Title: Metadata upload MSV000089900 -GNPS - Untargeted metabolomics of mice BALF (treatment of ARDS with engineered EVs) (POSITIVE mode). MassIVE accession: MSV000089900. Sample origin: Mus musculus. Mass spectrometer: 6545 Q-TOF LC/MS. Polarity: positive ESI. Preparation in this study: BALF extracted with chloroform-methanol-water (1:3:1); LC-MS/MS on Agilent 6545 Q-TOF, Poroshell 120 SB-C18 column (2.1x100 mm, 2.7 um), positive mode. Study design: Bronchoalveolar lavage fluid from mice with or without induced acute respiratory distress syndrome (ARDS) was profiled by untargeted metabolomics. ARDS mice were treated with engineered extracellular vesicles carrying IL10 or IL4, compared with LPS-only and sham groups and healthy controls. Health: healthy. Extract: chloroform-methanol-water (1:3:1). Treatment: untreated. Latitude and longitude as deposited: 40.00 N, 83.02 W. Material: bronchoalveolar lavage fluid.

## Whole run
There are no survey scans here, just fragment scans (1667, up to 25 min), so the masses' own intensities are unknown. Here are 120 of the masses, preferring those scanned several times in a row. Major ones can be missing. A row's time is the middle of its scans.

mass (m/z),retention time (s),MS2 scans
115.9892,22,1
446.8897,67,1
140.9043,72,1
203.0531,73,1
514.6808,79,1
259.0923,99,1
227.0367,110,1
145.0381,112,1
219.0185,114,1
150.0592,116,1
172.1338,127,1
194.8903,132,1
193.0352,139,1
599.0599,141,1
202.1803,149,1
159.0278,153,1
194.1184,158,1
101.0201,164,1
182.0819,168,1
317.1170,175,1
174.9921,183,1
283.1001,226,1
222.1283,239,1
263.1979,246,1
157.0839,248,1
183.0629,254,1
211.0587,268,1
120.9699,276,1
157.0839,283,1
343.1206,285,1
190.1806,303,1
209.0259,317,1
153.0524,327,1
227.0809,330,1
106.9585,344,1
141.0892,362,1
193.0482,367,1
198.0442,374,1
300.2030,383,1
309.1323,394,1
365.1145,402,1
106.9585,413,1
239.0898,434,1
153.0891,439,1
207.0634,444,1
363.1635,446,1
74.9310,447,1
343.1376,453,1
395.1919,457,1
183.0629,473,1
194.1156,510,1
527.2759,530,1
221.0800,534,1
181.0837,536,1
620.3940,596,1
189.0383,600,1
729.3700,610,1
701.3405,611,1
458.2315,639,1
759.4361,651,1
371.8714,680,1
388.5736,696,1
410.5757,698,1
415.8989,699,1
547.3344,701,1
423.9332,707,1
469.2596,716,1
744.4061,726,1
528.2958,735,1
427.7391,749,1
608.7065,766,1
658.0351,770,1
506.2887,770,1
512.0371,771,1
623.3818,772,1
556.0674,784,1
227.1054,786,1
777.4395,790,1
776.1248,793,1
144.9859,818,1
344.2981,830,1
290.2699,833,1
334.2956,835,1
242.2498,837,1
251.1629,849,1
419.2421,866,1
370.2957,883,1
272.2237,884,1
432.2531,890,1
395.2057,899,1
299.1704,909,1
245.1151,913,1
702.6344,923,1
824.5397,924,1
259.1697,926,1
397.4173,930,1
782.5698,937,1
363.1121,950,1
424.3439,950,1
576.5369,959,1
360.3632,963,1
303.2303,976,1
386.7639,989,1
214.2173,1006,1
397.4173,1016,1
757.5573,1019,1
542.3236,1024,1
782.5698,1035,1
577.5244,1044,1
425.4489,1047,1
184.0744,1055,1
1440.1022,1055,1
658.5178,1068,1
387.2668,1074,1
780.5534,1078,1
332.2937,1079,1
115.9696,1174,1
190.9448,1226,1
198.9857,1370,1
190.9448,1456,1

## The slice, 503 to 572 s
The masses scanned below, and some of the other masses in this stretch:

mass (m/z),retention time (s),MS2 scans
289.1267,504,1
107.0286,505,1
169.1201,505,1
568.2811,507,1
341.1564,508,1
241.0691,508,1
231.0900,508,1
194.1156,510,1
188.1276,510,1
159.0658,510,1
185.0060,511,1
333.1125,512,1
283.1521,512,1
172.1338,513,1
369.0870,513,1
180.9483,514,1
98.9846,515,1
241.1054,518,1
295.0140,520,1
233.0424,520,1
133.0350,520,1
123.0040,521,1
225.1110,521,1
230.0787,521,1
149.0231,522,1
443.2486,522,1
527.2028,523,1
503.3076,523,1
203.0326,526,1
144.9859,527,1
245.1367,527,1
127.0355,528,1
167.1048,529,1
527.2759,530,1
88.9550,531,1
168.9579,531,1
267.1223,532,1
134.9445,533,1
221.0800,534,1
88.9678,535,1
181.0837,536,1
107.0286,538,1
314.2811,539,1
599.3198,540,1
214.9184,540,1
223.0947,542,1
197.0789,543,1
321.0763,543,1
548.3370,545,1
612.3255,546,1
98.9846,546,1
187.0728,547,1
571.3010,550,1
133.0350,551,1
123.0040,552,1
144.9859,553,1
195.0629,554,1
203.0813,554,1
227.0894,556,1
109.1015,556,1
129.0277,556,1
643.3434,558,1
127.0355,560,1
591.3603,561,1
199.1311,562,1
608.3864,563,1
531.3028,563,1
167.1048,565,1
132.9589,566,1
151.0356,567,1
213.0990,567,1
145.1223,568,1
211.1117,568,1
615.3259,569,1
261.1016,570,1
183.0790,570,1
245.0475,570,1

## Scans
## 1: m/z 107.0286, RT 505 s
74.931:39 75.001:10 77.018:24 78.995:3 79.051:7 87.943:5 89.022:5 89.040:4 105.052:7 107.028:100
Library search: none. No formula scored well. Losses from the precursor: CH2O to 77.018, CH4O to 75.001.

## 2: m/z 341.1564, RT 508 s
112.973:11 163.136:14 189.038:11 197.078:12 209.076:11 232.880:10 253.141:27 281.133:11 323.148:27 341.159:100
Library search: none. Formula candidates: C12H25N2O9+ 0.51. If right, neutral C12H24N2O9, [M+H]+. Under C12H25N2O9+: assigned ions: 323.148 C12H23N2O8+, 253.141 C9H21N2O6+, 209.076 C6H13N2O6+, 197.078 C5H13N2O6+.

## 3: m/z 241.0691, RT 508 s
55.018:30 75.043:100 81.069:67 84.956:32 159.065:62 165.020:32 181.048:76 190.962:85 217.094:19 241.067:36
Best ion formula, uncertain: C9H14NaO6+.

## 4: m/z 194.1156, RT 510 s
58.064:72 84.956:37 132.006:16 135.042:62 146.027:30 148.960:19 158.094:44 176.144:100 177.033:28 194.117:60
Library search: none. No formula scored well. Losses from the precursor: 2 H2O to 158.094, C3H9N to 135.042.

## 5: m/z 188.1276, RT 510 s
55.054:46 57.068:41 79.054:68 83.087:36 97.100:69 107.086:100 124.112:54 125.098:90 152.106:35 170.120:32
The ion is C9H18NO3+. This scan alone may not settle the call.

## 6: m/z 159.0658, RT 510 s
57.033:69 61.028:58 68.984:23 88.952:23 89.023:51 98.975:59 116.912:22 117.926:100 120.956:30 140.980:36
C7H11O4+; most likely C7H10O4 as [M+H]+. No structure assigned. Some main peaks are unassigned, so the spectrum may be mixed.

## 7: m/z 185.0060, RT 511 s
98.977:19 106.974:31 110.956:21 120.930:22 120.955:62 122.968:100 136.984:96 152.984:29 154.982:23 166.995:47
Reads as inorganic or metal-containing ion. Confidence 0.80.

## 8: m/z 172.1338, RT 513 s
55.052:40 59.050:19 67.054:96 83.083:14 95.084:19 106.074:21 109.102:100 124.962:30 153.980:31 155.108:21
The ion is C9H18NO2+. This scan alone may not settle the call. Confidence 0.98.
Annotated peaks: 59.050: C3H7O+ (C6H11NO lost); 67.054: C5H7+ (C4H11NO2 lost); 109.102: C8H13+ (CH5NO2 lost); 155.108: C9H15O2+ (NH3 lost)

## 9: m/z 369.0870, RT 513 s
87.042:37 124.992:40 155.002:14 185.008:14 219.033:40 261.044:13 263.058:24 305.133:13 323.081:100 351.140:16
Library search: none. Formula candidates: C14H17N4O6S+ 0.25. Losses from the precursor: CH2O2 to 323.081.

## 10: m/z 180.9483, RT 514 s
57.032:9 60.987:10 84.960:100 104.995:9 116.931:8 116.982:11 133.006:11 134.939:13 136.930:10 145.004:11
Reads as inorganic or metal-containing ion. This scan alone may not settle the call. Confidence 0.78.

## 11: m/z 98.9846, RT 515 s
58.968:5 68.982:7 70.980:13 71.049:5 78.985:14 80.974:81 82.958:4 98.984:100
Reads as inorganic or metal-containing ion. Confidence 0.80.

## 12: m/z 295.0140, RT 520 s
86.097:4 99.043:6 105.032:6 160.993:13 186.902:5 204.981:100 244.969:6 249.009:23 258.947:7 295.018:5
Reads as inorganic or metal-containing ion. This scan alone may not settle the call. Confidence 0.77.

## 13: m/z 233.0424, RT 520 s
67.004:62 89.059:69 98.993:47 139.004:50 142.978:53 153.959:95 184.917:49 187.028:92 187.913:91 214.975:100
Best ion formula, uncertain: C10H10NaO5+. This ion alone may not settle the call. Some main peaks are unassigned, so the spectrum may be mixed.

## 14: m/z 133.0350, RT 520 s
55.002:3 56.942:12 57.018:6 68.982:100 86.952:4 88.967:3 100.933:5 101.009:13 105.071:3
Probably not a sample metabolite as such: magnesium adduct ion, MgC3H9O4+. Confidence 0.74.

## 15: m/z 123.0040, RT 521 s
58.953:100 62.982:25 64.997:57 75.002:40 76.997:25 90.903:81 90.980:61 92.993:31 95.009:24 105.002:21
Reads as inorganic or metal-containing ion. This scan alone may not settle the call. Confidence 0.74.

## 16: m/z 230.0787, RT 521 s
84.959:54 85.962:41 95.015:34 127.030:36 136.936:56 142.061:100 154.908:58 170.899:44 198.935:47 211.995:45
Best ion formula, uncertain: C11H13NNaO3+. This ion alone may not settle the call. Some main peaks are unassigned, so the spectrum may be mixed.

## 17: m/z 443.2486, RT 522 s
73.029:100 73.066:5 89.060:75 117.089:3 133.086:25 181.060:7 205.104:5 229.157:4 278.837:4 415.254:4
C19H39O11+; most likely C19H38O11 as [M+H]+. No structure assigned. Confidence 0.75.
Chance of each structure for C19H38O11 [M+H]+: O=COCCOCCOCCOCCOCCOCCOCCOCCOCCO (in silico): 0.17; O=C(O)CCOCCOCCOCCOCCOCCOCCOCCOCCO: 0.05; something else: 0.78
Annotated peaks: 73.029: C3H5O2+; 73.066: C4H9O+; 89.060: C4H9O2+; 133.086: C6H13O3+

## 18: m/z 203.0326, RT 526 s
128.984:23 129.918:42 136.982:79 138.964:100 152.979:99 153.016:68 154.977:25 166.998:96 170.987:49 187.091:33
Reads as inorganic or metal-containing ion. This scan alone may not settle the call. Confidence 0.77.

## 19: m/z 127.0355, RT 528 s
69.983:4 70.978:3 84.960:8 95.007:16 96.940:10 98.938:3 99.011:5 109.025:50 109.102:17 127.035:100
Probably not a sample metabolite as such: magnesium adduct ion, MgC3H7N2O2+. This scan alone may not settle the call. Confidence 0.59.

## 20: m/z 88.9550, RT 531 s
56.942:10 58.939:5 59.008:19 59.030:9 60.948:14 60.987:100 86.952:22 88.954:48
Reads as inorganic or metal-containing ion. Confidence 0.80.

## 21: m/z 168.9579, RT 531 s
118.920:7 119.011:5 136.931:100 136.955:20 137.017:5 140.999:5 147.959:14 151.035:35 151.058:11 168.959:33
Reads as inorganic or metal-containing ion. This scan alone may not settle the call. Confidence 0.78.

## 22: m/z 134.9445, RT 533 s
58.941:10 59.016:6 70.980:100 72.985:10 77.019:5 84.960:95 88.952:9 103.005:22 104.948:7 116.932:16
Reads as inorganic or metal-containing ion. Confidence 0.80.

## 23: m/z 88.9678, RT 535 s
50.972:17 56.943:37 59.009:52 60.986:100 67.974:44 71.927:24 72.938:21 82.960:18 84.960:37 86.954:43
Reads as inorganic or metal-containing ion. Confidence 0.80.

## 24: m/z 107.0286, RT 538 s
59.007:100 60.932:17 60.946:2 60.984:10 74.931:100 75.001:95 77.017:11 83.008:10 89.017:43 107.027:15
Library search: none. No formula scored well. Losses from the precursor: CH2O to 77.017, CH4O to 75.001.

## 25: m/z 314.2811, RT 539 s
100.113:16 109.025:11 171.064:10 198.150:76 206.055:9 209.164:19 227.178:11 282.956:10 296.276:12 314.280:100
C17H36N3O2+; most likely C17H35N3O2 as [M+H]+. No structure assigned. This scan alone may not settle the call. Confidence 0.90.
Chance of each structure for C17H35N3O2 [M+H]+: CCCCCNC(=O)CCCCC(=O)NCCCCCCN (in silico): 0.18; something else: 0.82
Annotated peaks: 100.113: C6H14N+; 198.150: C11H20NO2+ (C6H16N2 lost); 227.178: C12H23N2O2+ (C5H13N lost); 314.280: precursor

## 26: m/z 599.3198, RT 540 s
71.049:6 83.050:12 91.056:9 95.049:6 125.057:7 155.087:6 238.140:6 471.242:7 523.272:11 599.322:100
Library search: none. No formula scored well.

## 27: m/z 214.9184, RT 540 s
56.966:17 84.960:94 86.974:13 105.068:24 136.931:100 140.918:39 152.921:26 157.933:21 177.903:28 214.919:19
Reads as inorganic or metal-containing ion. Confidence 0.80.

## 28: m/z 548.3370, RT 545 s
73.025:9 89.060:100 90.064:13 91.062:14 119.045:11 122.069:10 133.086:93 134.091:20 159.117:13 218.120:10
[M+H]+ of C24H50O13; best candidate, uncertain: dodecaethylene glycol, OCCOCCOCCOCCOCCOCCOCCOCCOCCOCCOCCOCCO. The selected precursor is its M+1 isotope peak. Confidence 0.57.

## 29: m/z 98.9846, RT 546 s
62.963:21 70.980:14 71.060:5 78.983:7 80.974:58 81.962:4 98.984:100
Reads as inorganic or metal-containing ion. Confidence 0.80.

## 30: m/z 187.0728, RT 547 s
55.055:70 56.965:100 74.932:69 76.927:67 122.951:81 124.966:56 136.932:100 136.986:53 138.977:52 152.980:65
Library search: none. No formula scored well.

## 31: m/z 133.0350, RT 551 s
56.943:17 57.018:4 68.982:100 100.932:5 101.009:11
Probably not a sample metabolite as such: magnesium adduct ion, MgC3H9O4+. Confidence 0.74.

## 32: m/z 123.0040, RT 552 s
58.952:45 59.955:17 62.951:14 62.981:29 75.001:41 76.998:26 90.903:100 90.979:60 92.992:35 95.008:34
Reads as inorganic or metal-containing ion. This scan alone may not settle the call. Confidence 0.74.

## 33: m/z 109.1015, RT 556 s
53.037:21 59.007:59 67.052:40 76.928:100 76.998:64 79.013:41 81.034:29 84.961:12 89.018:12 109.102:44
The ion is C8H13+. This scan alone may not settle the call. Some main peaks are unassigned, so the spectrum may be mixed.

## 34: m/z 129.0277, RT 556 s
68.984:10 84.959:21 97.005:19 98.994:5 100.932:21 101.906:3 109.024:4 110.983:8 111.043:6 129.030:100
Reads as inorganic or metal-containing ion. Confidence 0.80.

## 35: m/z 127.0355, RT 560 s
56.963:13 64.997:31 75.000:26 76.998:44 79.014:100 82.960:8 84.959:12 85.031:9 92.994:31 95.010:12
Probably not a sample metabolite as such: magnesium adduct ion, MgC3H7N2O2+. Confidence 0.71.

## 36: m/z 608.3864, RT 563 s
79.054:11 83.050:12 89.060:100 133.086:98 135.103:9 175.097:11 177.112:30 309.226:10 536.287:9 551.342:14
[M+NH4]+ of C26H54O14, probably HO-PEG13-OH, OCCOCCOCCOCCOCCOCCOCCOCCOCCOCCOCCOCCOCCO. Confidence 0.76.
Chance of each structure for C26H54O14 [M+NH4]+: HO-PEG13-OH, OCCOCCOCCOCCOCCOCCOCCOCCOCCOCCOCCOCCOCCO: 0.76; something else: 0.24
Annotated peaks: 79.054: C6H7+; 83.050: C5H7O+; 89.060: C4H9O2+; 133.086: C6H13O3+; 135.103: C6H15O3+; 175.097: C8H15O4+; 177.112: C8H17O4+

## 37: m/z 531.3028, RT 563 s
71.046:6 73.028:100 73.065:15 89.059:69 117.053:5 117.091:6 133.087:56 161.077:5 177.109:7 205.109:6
Best ion formula, uncertain: C23H47O13+. Confidence 0.70.
Chance of each structure for C23H46O13 [M+H]+: O=C(O)CCOCCOCCOCCOCCOCCOCCOCCOCCOCCOCCO: 0.11; O=COCCOCCOCCOCCOCCOCCOCCOCCOCCOCCOCCO (in silico): 0.07; COC(=O)COCCOCCOCCOCCOCCOCCOCCOCCOCCOCCO: 0.06; something else: 0.76
Annotated peaks: 73.028: C3H5O2+; 73.065: C4H9O+; 89.059: C4H9O2+; 117.091: C6H13O2+; 133.087: C6H13O3+; 205.109: C9H17O5+

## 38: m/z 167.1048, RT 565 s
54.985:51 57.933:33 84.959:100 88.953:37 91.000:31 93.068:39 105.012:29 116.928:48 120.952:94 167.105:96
The ion is C8H16NaO2+. This ion alone may not settle the call. Some main peaks are unassigned, so the spectrum may be mixed.

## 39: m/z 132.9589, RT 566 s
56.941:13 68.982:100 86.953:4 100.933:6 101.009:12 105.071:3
Reads as inorganic or metal-containing ion. Confidence 0.80.

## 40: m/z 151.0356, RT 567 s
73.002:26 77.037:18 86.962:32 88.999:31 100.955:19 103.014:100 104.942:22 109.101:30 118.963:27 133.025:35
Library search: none. No formula scored well. Losses from the precursor: H2O to 133.025.

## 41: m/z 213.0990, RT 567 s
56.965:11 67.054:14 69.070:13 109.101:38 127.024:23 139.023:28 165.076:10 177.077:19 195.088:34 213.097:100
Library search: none. No formula scored well. Losses from the precursor: H2O to 195.088, 2 H2O to 177.077.

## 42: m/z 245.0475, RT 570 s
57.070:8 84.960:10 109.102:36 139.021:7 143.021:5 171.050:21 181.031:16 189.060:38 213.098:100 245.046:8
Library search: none. No formula scored well. Losses from the precursor: CH2O2 + H2O to 181.031.

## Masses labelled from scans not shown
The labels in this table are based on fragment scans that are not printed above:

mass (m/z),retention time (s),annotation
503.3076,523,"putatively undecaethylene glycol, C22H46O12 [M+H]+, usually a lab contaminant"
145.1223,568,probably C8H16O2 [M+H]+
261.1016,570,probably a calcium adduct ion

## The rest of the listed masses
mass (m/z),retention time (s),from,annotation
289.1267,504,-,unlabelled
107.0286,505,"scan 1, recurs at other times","unlabelled (perhaps background, or a peak's tail)"
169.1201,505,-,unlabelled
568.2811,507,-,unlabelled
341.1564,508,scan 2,unlabelled
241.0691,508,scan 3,tentatively C9H14NaO6+
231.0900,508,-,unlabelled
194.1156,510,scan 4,unlabelled
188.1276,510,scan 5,probably C9H18NO3+
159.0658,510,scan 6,probably C7H10O4 [M+H]+ (the spectrum may be mixed)
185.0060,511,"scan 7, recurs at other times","probably an inorganic or metal-containing ion (perhaps background, or a peak's tail)"
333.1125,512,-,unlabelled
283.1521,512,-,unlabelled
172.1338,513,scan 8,probably C9H18NO2+
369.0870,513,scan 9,unlabelled
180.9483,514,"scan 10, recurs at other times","probably an inorganic or metal-containing ion (perhaps background, or a peak's tail)"
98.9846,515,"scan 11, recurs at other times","probably an inorganic or metal-containing ion (perhaps background, or a peak's tail)"
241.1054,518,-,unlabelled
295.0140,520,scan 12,probably an inorganic or metal-containing ion
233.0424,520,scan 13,tentatively C10H10NaO5+ (the spectrum may be mixed)
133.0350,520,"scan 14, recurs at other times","probably a magnesium adduct ion (perhaps background, or a peak's tail)"
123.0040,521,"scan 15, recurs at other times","probably an inorganic or metal-containing ion (perhaps background, or a peak's tail)"
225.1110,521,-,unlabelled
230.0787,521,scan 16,tentatively C11H13NNaO3+ (the spectrum may be mixed)
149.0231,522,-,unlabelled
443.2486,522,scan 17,probably C19H38O11 [M+H]+
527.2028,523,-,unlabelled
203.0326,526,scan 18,probably an inorganic or metal-containing ion
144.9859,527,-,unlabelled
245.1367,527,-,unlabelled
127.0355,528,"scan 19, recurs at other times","probably a magnesium adduct ion (perhaps background, or a peak's tail)"
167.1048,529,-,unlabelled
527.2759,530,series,"likely an ethoxylated polymer, one of a series with steps of C2H4O"
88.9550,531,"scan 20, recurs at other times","probably an inorganic or metal-containing ion (perhaps background, or a peak's tail)"
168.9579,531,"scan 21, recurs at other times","probably an inorganic or metal-containing ion (perhaps background, or a peak's tail)"
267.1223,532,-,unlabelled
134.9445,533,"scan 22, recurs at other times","probably an inorganic or metal-containing ion (perhaps background, or a peak's tail)"
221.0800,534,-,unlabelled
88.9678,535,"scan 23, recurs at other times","probably an inorganic or metal-containing ion (perhaps background, or a peak's tail)"
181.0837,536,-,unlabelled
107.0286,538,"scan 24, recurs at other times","unlabelled (perhaps background, or a peak's tail)"
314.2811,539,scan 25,probably C17H35N3O2 [M+H]+
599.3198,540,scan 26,unlabelled
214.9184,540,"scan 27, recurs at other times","probably an inorganic or metal-containing ion (perhaps background, or a peak's tail)"
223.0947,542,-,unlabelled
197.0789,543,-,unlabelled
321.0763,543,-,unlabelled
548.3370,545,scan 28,perhaps an isotope peak of C24H51O13+
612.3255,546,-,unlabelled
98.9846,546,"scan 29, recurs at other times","probably an inorganic or metal-containing ion (perhaps background, or a peak's tail)"
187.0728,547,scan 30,unlabelled
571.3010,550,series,"likely an ethoxylated polymer, one of a series with steps of C2H4O"
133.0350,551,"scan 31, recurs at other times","probably a magnesium adduct ion (perhaps background, or a peak's tail)"
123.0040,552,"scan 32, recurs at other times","probably an inorganic or metal-containing ion (perhaps background, or a peak's tail)"
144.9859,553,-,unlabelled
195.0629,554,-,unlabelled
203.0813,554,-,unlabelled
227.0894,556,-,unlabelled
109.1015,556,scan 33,probably C8H13+ (the spectrum may be mixed)
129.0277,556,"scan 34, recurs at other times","probably an inorganic or metal-containing ion (perhaps background, or a peak's tail)"
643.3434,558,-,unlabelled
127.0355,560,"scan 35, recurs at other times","probably a magnesium adduct ion (perhaps background, or a peak's tail)"
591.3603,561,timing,"probably [M+H]+ of the molecule that gives 608.3864 (likely HO-PEG13-OH), usually a lab contaminant"
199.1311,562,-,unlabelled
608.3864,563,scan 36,"likely HO-PEG13-OH, C26H54O14 [M+NH4]+, usually a lab contaminant"
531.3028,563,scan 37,tentatively C23H47O13+
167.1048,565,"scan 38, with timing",probably [M+Na]+ of the molecule that gives 145.1223 (C8H16O2)
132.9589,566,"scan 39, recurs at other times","probably an inorganic or metal-containing ion (perhaps background, or a peak's tail)"
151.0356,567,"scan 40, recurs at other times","unlabelled (perhaps background, or a peak's tail)"
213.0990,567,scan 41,unlabelled
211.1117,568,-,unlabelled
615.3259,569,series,"likely an ethoxylated polymer, one of a series with steps of C2H4O"
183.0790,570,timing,probably [M+K]+ of the molecule that gives 145.1223 (C8H16O2)
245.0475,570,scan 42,unlabelled

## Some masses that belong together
- At 563 s, 2 masses probably come from one molecule, likely HO-PEG13-OH (C26H54O14), usually a lab contaminant: 608.3864 [M+NH4]+ and 591.3603 [M+H]+.
- At 568 s, 3 masses probably come from one molecule, C8H16O2: 145.1223 [M+H]+, 167.1048 [M+Na]+ and 183.0790 [M+K]+.